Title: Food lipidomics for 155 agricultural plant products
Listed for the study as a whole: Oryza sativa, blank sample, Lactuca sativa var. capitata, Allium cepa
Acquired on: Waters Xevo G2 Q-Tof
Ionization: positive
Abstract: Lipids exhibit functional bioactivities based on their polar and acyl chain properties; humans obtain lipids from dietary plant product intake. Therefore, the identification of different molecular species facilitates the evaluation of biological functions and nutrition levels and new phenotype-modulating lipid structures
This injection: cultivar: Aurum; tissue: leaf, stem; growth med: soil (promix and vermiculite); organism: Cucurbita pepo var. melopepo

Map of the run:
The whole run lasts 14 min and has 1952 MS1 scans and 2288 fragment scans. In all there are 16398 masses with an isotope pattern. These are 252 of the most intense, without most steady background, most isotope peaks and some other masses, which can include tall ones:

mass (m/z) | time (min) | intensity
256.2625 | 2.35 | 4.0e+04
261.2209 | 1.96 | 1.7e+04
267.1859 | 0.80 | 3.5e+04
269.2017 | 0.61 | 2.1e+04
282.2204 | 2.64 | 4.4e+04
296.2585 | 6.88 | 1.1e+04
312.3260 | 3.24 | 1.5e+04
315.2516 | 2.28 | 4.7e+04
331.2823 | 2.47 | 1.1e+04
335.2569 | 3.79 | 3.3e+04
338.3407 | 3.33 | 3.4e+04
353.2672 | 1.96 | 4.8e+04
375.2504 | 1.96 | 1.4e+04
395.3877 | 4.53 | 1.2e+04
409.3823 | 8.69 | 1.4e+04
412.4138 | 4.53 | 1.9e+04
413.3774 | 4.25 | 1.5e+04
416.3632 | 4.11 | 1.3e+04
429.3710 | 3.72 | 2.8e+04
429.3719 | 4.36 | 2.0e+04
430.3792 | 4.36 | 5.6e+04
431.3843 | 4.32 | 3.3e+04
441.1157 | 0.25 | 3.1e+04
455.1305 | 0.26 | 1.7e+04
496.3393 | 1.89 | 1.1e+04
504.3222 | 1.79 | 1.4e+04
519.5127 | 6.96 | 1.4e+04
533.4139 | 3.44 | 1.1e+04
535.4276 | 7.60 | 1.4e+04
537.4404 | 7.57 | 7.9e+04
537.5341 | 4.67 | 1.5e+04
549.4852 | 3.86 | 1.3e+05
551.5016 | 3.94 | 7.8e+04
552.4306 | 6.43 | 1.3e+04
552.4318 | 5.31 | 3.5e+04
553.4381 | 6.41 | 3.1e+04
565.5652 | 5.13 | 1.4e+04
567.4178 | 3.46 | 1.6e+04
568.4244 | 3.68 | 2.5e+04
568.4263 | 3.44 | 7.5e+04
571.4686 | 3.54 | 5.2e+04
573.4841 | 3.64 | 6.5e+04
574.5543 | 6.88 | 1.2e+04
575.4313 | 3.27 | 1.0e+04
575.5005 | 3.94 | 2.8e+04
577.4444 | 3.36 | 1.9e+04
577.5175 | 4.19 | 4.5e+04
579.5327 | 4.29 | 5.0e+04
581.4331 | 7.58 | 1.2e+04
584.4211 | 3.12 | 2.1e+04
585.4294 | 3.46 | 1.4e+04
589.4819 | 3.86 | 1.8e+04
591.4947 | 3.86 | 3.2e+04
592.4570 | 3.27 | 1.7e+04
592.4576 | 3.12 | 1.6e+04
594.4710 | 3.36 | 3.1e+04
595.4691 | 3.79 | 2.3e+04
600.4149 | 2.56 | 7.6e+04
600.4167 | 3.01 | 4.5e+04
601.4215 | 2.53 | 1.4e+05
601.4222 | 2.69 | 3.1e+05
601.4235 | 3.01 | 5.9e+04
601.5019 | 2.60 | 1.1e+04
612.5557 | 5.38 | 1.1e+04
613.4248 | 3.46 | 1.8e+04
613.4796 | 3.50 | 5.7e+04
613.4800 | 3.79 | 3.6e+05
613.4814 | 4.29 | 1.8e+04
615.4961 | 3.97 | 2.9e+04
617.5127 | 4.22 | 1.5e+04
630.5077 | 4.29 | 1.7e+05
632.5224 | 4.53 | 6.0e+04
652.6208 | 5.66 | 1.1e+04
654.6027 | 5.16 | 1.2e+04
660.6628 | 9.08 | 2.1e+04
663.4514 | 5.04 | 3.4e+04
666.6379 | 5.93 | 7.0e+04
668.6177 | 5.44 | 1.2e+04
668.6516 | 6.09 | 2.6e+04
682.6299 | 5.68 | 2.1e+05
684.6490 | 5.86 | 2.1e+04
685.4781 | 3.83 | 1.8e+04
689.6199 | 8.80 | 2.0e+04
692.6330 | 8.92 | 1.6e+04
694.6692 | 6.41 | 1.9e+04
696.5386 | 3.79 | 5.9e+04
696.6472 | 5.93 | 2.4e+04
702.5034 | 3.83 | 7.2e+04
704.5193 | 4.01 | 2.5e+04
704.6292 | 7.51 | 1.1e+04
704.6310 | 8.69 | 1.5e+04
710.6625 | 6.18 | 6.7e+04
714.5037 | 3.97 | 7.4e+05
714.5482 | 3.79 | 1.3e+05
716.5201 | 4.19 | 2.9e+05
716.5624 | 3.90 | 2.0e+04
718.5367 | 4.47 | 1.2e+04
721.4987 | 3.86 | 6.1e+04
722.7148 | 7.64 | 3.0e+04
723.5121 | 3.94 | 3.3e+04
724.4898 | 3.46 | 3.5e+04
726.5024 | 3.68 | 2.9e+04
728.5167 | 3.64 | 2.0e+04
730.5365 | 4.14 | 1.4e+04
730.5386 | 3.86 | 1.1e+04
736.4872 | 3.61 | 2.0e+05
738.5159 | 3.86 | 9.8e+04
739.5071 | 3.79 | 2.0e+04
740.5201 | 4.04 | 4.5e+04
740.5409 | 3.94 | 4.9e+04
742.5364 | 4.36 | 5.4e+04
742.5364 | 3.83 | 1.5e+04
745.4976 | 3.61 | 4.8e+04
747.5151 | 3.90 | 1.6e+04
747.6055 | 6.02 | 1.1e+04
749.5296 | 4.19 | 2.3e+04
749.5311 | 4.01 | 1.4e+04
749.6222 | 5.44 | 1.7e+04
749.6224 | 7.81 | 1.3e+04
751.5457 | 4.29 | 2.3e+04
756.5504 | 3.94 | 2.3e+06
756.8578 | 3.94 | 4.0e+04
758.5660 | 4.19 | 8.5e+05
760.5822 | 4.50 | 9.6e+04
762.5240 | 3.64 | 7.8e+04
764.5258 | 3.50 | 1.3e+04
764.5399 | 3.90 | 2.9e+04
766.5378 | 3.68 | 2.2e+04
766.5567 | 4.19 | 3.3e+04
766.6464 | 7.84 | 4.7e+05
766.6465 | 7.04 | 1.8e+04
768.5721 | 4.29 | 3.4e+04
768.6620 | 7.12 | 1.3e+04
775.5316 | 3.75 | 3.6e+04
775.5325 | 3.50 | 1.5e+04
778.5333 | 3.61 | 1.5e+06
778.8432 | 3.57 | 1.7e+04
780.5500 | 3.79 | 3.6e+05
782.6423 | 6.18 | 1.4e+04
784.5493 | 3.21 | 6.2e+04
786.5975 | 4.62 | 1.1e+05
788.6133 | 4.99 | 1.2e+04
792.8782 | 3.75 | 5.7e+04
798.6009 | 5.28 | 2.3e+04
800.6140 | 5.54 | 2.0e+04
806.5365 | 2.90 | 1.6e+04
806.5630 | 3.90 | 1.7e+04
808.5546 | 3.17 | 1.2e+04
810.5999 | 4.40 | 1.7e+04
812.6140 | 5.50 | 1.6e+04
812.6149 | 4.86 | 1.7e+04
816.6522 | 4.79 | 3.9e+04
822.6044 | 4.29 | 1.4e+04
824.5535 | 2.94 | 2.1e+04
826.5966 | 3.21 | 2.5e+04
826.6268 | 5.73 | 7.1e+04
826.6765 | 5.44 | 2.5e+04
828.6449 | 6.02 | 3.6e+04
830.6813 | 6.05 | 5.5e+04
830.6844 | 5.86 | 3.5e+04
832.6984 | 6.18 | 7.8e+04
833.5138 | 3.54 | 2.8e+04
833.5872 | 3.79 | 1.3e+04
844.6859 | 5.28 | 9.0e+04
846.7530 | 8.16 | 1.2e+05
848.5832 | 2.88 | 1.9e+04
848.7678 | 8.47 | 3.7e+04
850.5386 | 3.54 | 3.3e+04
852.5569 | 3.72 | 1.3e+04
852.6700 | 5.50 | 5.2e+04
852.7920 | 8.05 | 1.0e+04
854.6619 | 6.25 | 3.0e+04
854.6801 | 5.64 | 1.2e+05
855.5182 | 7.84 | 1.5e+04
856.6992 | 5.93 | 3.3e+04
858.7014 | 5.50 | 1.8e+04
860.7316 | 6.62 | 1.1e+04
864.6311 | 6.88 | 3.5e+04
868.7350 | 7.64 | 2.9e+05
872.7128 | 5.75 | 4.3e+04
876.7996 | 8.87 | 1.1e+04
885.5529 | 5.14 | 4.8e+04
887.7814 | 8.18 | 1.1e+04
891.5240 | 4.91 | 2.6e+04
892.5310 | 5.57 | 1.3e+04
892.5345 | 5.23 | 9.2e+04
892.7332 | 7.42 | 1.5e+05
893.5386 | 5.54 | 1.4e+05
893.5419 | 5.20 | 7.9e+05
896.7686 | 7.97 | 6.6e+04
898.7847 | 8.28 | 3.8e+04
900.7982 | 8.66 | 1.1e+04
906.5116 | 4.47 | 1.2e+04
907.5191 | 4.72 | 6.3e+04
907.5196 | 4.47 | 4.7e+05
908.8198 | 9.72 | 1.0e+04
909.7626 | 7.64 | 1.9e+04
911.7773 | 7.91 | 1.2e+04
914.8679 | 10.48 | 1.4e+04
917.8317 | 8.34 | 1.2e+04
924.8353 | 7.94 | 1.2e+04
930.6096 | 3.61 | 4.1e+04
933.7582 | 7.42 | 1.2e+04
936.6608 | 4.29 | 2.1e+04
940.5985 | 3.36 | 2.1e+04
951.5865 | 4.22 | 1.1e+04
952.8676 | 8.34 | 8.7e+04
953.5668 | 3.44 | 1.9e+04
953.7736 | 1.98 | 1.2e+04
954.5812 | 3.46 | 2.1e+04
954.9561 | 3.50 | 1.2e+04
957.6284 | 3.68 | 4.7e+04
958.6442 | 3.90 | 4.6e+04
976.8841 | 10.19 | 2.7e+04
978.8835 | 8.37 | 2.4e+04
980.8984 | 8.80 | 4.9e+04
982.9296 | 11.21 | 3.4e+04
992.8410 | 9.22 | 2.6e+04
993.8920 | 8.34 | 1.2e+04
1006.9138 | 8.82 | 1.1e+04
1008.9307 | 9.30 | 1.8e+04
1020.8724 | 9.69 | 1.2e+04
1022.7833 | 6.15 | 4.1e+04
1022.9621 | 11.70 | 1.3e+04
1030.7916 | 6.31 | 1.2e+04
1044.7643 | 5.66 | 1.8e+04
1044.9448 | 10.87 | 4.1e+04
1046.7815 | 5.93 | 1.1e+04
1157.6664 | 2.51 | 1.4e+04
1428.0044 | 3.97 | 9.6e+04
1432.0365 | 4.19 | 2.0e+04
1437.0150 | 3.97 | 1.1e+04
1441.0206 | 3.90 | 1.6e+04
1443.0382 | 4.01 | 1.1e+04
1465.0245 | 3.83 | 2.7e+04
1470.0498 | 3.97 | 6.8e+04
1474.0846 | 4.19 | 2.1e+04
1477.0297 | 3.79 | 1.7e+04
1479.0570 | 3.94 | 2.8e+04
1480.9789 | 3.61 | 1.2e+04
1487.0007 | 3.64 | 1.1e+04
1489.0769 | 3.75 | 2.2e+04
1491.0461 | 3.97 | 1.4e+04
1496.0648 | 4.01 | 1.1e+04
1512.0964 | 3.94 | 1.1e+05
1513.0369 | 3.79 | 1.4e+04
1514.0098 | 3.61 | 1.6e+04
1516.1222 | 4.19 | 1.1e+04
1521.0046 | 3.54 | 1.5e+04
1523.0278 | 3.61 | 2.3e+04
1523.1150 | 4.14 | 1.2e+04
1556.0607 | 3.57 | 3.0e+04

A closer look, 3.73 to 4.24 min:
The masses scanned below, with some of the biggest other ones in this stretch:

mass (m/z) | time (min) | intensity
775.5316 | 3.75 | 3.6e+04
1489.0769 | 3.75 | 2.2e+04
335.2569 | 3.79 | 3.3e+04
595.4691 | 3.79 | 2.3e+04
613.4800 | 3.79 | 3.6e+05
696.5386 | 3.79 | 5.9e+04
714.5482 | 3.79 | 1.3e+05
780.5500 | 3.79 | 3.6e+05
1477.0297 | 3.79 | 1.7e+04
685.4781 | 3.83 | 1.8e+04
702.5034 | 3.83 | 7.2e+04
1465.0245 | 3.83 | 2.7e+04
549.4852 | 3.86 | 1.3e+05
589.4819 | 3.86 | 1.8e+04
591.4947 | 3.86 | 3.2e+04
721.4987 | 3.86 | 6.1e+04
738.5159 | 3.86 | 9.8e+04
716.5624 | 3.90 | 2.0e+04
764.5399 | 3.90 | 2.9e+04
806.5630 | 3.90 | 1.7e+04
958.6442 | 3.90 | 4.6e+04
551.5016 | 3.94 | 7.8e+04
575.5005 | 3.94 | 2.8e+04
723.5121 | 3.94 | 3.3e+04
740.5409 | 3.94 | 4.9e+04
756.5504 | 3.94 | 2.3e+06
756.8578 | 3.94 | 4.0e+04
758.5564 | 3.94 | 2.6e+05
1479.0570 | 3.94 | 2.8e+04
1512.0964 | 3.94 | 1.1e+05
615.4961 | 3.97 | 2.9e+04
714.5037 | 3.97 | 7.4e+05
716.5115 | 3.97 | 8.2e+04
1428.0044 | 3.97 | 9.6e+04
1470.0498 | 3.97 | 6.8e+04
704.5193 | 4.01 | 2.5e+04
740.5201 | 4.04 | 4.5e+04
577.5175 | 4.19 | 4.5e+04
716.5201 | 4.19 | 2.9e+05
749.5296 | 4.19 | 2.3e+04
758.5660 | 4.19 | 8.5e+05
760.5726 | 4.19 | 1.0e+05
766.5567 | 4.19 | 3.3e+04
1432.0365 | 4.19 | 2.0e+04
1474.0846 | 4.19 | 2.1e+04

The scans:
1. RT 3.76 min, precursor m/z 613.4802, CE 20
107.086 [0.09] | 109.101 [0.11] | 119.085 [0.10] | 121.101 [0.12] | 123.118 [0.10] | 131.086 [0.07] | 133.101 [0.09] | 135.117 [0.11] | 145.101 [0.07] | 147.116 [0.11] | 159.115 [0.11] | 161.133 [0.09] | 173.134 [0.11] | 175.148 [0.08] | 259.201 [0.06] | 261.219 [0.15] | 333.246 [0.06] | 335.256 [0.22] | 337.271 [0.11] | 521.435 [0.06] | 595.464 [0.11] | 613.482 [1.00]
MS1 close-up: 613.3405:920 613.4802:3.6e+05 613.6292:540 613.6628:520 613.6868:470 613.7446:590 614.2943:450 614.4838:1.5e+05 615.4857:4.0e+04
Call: C39H65O5+; most likely C39H64O5 as [M+H]+. No structure assigned.
Peak assignments:
m/z 107.086 C8H11+
m/z 109.101 C8H13+
m/z 119.085 C9H11+
m/z 123.118 C9H15+
m/z 131.086 C10H11+
m/z 133.101 C10H13+
m/z 135.117 C10H15+
m/z 145.101 C11H13+
m/z 147.116 C11H15+
m/z 159.115 C12H15+
m/z 161.133 C12H17+
m/z 173.134 C13H17+
m/z 175.148 C13H19+
m/z 261.219 C18H29O+
m/z 333.246 C21H33O3+
m/z 335.256 C21H35O3+
m/z 337.271 C21H37O3+
m/z 521.435 C36H57O2+ loss of C3H8O3
m/z 613.482 precursor

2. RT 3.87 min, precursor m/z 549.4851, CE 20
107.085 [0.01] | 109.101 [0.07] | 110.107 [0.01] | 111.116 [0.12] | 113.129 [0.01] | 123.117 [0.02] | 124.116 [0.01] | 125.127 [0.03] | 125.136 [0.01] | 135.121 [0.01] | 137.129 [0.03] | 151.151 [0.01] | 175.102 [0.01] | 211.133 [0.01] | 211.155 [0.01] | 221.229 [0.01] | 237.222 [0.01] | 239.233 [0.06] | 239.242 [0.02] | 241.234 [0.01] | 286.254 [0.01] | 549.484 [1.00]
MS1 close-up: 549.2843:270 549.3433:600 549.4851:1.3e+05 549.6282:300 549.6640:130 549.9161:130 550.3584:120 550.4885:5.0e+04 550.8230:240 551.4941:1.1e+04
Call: Ion formula probably C35H65O4+.
Candidates, with the chance of each:
Cohibin B, CCCCCCCCCCCCCCC=CCCC(O)C(O)CCCCCCCCCCC1=CC(C)OC1=O as [M+H]+ 0.07
Cohibin A, CCCCCCCCCCCCC=CCCC(O)C(O)CCCCCCCCCCCCC1=CC(C)OC1=O as [M+H]+ 0.07
longanin, CCCCCCCCCCCCCCC(O)CCCCCCCC(O)CCCCCC(O)CC1=CC(C)OC1=O as [M+H-H2O]+ 0.03
none of these 0.83
Peak assignments:
m/z 107.085 C8H11+
m/z 109.101 C8H13+
m/z 111.116 C8H15+
m/z 123.117 C9H15+
m/z 211.133 C12H19O3+
m/z 237.222 C16H29O+
m/z 549.484 precursor

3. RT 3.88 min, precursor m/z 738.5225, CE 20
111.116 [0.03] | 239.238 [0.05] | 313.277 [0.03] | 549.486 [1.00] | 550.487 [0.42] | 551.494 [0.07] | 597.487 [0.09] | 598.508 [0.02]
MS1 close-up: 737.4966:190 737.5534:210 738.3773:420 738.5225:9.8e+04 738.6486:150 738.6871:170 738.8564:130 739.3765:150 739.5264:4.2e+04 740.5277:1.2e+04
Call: Candidate ion formulas, none certain: C38H77NO10P+ 0.16.

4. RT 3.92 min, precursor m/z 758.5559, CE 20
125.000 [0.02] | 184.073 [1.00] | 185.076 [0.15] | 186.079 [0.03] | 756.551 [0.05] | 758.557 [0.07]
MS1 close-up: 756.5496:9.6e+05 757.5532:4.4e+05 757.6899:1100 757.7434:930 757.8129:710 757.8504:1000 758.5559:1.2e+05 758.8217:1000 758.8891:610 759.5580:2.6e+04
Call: Likely the lipid PC 34:3 (C42H78NO8P, [M+H]+). The selected precursor is its M+2 isotope peak.

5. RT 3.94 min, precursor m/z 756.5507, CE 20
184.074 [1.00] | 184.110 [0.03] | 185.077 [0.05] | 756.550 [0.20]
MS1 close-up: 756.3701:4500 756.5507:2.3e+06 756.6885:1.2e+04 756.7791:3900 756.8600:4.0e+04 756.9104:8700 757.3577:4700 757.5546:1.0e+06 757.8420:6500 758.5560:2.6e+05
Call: [M+H]+ of PC 34:3, C42H78NO8P (rule-based lipid annotation). Only the total of carbons and double bonds is known.

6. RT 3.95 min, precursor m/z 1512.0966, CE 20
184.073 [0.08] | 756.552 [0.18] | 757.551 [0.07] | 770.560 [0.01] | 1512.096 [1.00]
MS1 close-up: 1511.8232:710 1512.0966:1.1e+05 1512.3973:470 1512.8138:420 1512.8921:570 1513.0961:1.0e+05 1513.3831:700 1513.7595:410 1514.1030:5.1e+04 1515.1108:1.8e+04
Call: Comes out with scan 5, and together they fit one molecule, C42H78NO8P, as [M+H]+ there and [2M+H]+ here. That would make the ion C84H157N2O16P2+.

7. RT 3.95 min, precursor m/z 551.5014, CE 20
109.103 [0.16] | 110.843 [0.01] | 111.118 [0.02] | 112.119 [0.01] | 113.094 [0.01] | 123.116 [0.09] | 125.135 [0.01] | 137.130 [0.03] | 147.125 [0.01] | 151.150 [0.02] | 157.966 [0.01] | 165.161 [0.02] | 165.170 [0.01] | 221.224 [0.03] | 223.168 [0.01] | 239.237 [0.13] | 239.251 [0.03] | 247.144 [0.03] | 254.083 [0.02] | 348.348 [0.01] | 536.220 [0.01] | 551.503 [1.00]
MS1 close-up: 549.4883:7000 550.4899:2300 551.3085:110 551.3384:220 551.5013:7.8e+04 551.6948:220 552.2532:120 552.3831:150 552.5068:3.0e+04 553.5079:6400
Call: Ion formula probably C35H67O4+.
Peak assignments:
m/z 109.103 C8H13+
m/z 111.118 C8H15+
m/z 123.116 C9H15+
m/z 223.168 C14H23O2+
m/z 239.237 C16H31O+
m/z 551.503 precursor

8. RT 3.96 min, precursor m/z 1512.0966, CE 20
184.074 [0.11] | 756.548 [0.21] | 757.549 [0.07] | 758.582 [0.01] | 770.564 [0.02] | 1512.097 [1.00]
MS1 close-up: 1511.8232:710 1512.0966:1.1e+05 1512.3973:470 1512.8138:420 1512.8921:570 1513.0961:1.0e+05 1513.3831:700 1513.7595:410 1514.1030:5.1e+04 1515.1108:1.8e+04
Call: Comes out with scan 5, and together they fit one molecule, C42H78NO8P, as [M+H]+ there and [2M+H]+ here. That would make the ion C84H157N2O16P2+.

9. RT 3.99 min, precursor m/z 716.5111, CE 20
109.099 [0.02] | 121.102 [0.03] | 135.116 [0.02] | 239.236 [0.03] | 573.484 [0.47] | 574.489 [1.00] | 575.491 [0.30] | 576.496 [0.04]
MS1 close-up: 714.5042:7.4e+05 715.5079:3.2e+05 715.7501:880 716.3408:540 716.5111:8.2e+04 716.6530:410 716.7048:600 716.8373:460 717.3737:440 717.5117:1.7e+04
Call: Ion formula probably C39H73NO8P+. The selected precursor is its M+2 isotope peak.

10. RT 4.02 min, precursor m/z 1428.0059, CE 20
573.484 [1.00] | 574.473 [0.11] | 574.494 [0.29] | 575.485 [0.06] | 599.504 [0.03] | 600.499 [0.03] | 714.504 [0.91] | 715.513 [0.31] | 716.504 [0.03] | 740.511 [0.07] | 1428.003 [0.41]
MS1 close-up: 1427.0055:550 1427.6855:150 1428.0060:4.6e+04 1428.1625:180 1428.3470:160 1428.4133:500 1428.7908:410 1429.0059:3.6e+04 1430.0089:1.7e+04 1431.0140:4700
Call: Composition C78H145N2O16P2+; not identified further. This ion alone may not settle the call. Much of the strong signal is not assigned to this ion.

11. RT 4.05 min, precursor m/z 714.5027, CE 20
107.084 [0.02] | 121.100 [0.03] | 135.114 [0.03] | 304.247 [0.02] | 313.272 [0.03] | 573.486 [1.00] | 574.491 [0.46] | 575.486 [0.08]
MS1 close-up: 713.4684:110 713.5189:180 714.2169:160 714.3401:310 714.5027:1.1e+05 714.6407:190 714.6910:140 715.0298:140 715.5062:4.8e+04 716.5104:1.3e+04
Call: Level 3: PE 34:3 | C39H72NO8P | [M+H]+. Sum composition; the individual chains are not resolved.
Peak assignments:
m/z 573.486 C37H65O4+ loss of C2H8NO4P

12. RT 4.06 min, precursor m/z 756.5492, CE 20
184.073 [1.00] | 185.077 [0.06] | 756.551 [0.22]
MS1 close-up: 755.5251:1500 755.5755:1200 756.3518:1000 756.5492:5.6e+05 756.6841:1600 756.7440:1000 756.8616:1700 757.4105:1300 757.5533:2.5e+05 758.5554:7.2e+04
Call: C42H79NO8P+; most likely C42H78NO8P as [M+H]+. No structure assigned.
Peak assignments:
m/z 184.073 C5H15NO4P+
m/z 756.551 precursor

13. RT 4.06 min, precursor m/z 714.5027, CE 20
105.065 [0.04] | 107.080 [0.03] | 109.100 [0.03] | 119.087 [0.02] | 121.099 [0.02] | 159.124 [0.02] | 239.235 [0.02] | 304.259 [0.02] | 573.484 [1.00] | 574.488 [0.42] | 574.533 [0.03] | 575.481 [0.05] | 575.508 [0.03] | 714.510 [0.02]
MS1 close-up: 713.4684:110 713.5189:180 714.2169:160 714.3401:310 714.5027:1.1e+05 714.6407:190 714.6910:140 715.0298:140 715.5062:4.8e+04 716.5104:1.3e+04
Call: [M+H]+ of PE 34:3, C39H72NO8P (rule-based lipid annotation).
Peak assignments:
m/z 573.484 C37H65O4+ loss of C2H8NO4P
m/z 575.481 C33H68O5P+ loss of C6H5NO3
m/z 714.510 precursor

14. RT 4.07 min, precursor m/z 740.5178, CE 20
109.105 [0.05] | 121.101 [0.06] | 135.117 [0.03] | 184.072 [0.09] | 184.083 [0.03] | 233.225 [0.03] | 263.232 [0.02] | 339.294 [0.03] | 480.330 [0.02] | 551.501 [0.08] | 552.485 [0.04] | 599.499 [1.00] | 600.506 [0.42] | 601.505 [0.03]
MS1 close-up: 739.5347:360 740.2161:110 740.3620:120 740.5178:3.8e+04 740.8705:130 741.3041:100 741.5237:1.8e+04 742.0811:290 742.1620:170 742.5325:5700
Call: Composition C41H75NO8P+; not identified further.
Peak assignments:
m/z 184.072 C5H15NO4P+
m/z 600.506 C35H71NO4P+ loss of C6H4O4

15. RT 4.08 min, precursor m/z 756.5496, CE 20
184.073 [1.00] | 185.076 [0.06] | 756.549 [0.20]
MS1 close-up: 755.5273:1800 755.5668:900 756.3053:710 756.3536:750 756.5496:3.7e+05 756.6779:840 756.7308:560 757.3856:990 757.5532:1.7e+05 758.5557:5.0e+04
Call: C42H79NO8P+; most likely C42H78NO8P as [M+H]+. No structure assigned. Likely class: Glycerophospholipids.
Peak assignments:
m/z 184.073 C5H15NO4P+
m/z 756.549 precursor

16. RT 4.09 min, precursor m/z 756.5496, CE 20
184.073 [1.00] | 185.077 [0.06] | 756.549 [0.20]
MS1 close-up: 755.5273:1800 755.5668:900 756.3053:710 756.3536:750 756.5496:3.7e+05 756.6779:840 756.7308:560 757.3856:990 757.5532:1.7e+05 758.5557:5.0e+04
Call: C42H79NO8P+; most likely C42H78NO8P as [M+H]+. No structure assigned.
Peak assignments:
m/z 184.073 C5H15NO4P+
m/z 756.549 precursor

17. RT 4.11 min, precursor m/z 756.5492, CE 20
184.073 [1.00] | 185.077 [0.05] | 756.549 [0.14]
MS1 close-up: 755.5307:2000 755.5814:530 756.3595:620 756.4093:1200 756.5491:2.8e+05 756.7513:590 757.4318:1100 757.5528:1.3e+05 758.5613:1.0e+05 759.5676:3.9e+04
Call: C42H79NO8P+; most likely C42H78NO8P as [M+H]+. No structure assigned. Likely class: Glycerophospholipids.
Peak assignments:
m/z 184.073 C5H15NO4P+
m/z 756.549 precursor

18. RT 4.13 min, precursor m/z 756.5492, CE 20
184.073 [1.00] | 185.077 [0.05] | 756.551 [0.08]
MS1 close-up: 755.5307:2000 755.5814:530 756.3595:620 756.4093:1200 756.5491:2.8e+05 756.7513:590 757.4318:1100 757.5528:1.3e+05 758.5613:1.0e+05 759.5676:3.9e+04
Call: C42H79NO8P+; most likely C42H78NO8P as [M+H]+. No structure assigned. Likely class: Glycerophospholipids.
Peak assignments:
m/z 184.073 C5H15NO4P+
m/z 756.551 precursor

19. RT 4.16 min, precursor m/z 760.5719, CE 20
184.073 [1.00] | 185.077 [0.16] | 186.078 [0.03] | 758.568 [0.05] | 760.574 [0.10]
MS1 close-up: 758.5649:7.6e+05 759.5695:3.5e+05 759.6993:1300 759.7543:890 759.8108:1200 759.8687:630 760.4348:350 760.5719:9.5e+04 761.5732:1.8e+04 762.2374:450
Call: Likely the lipid PC 34:2 (C42H80NO8P, [M+H]+). The selected precursor is its M+2 isotope peak.

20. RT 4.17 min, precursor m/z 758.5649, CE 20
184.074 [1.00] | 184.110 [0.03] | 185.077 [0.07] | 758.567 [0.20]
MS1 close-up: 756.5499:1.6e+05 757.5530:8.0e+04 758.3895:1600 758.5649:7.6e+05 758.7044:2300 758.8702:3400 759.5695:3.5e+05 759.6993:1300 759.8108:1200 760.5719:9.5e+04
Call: A weak lead: PC 34:2, C42H80NO8P, [M+H]+.

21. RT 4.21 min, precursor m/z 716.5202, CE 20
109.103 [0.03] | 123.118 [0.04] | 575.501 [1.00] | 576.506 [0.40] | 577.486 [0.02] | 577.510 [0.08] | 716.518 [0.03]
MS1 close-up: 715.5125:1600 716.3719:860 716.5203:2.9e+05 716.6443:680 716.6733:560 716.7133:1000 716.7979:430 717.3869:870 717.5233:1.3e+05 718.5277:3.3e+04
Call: Level 3: PE 34:2 | C39H74NO8P | [M+H]+.
Peak assignments:
m/z 575.501 C37H67O4+ loss of C2H8NO4P
m/z 716.518 precursor

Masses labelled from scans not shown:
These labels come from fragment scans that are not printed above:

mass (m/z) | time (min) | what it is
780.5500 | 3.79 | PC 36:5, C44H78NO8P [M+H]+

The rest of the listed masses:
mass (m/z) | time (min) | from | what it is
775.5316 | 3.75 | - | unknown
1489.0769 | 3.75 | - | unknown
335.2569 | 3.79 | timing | probably an in-source fragment of the molecule that gives 613.4800 (C39H64O5)
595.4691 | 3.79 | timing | probably [M+H-H2O]+ of the molecule that gives 613.4800 (C39H64O5)
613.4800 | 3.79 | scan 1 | probably C39H64O5 [M+H]+
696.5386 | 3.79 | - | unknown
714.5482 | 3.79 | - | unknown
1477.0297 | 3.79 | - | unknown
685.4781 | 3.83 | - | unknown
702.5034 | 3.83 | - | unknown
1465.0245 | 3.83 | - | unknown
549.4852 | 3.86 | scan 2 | tentatively C35H65O4+
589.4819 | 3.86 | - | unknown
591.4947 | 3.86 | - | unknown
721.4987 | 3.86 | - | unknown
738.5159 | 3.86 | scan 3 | unknown
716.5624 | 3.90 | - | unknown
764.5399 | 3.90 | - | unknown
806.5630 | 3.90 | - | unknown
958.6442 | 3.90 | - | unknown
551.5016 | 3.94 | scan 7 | tentatively C35H67O4+
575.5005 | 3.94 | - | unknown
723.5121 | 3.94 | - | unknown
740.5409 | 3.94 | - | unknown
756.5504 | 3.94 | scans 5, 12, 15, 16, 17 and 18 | PC 34:3, C42H78NO8P [M+H]+
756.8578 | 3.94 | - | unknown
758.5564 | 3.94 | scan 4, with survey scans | probably an isotope peak of 756.5504
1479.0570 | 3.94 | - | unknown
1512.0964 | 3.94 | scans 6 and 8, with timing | probably [2M+H]+ of the molecule that gives 756.5504 (PC 34:3)
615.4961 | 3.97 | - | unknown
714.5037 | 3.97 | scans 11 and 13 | PE 34:3, C39H72NO8P [M+H]+
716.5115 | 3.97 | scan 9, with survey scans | probably an isotope peak of 714.5037
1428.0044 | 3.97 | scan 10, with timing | probably [2M+H]+ of the molecule that gives 714.5037 (PE 34:3)
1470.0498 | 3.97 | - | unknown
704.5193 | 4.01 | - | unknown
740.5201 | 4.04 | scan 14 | C41H75NO8P+
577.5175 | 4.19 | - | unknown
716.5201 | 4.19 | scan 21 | PE 34:2, C39H74NO8P [M+H]+
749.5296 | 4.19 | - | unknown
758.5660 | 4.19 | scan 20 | tentatively PC 34:2, C42H80NO8P [M+H]+
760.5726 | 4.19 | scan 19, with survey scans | probably an isotope peak of 758.5660
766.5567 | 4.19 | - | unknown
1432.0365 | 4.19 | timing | probably [2M+H]+ of the molecule that gives 716.5201 (PE 34:2)
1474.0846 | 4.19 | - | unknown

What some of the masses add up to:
- At 3.79 min, 3 masses probably come from one molecule, C39H64O5: 613.4800 [M+H]+, 595.4691 [M+H-H2O]+ and 335.2569 fragment.
- At 3.94 min, 2 masses probably come from one molecule, PC 34:3 (C42H78NO8P): 756.5504 [M+H]+ and 1512.0964 [2M+H]+.
- At 3.97 min, 2 masses probably come from one molecule, PE 34:3 (C39H72NO8P): 714.5037 [M+H]+ and 1428.0044 [2M+H]+.
- At 4.19 min, 2 masses probably come from one molecule, PE 34:2 (C39H74NO8P): 716.5201 [M+H]+ and 1432.0365 [2M+H]+.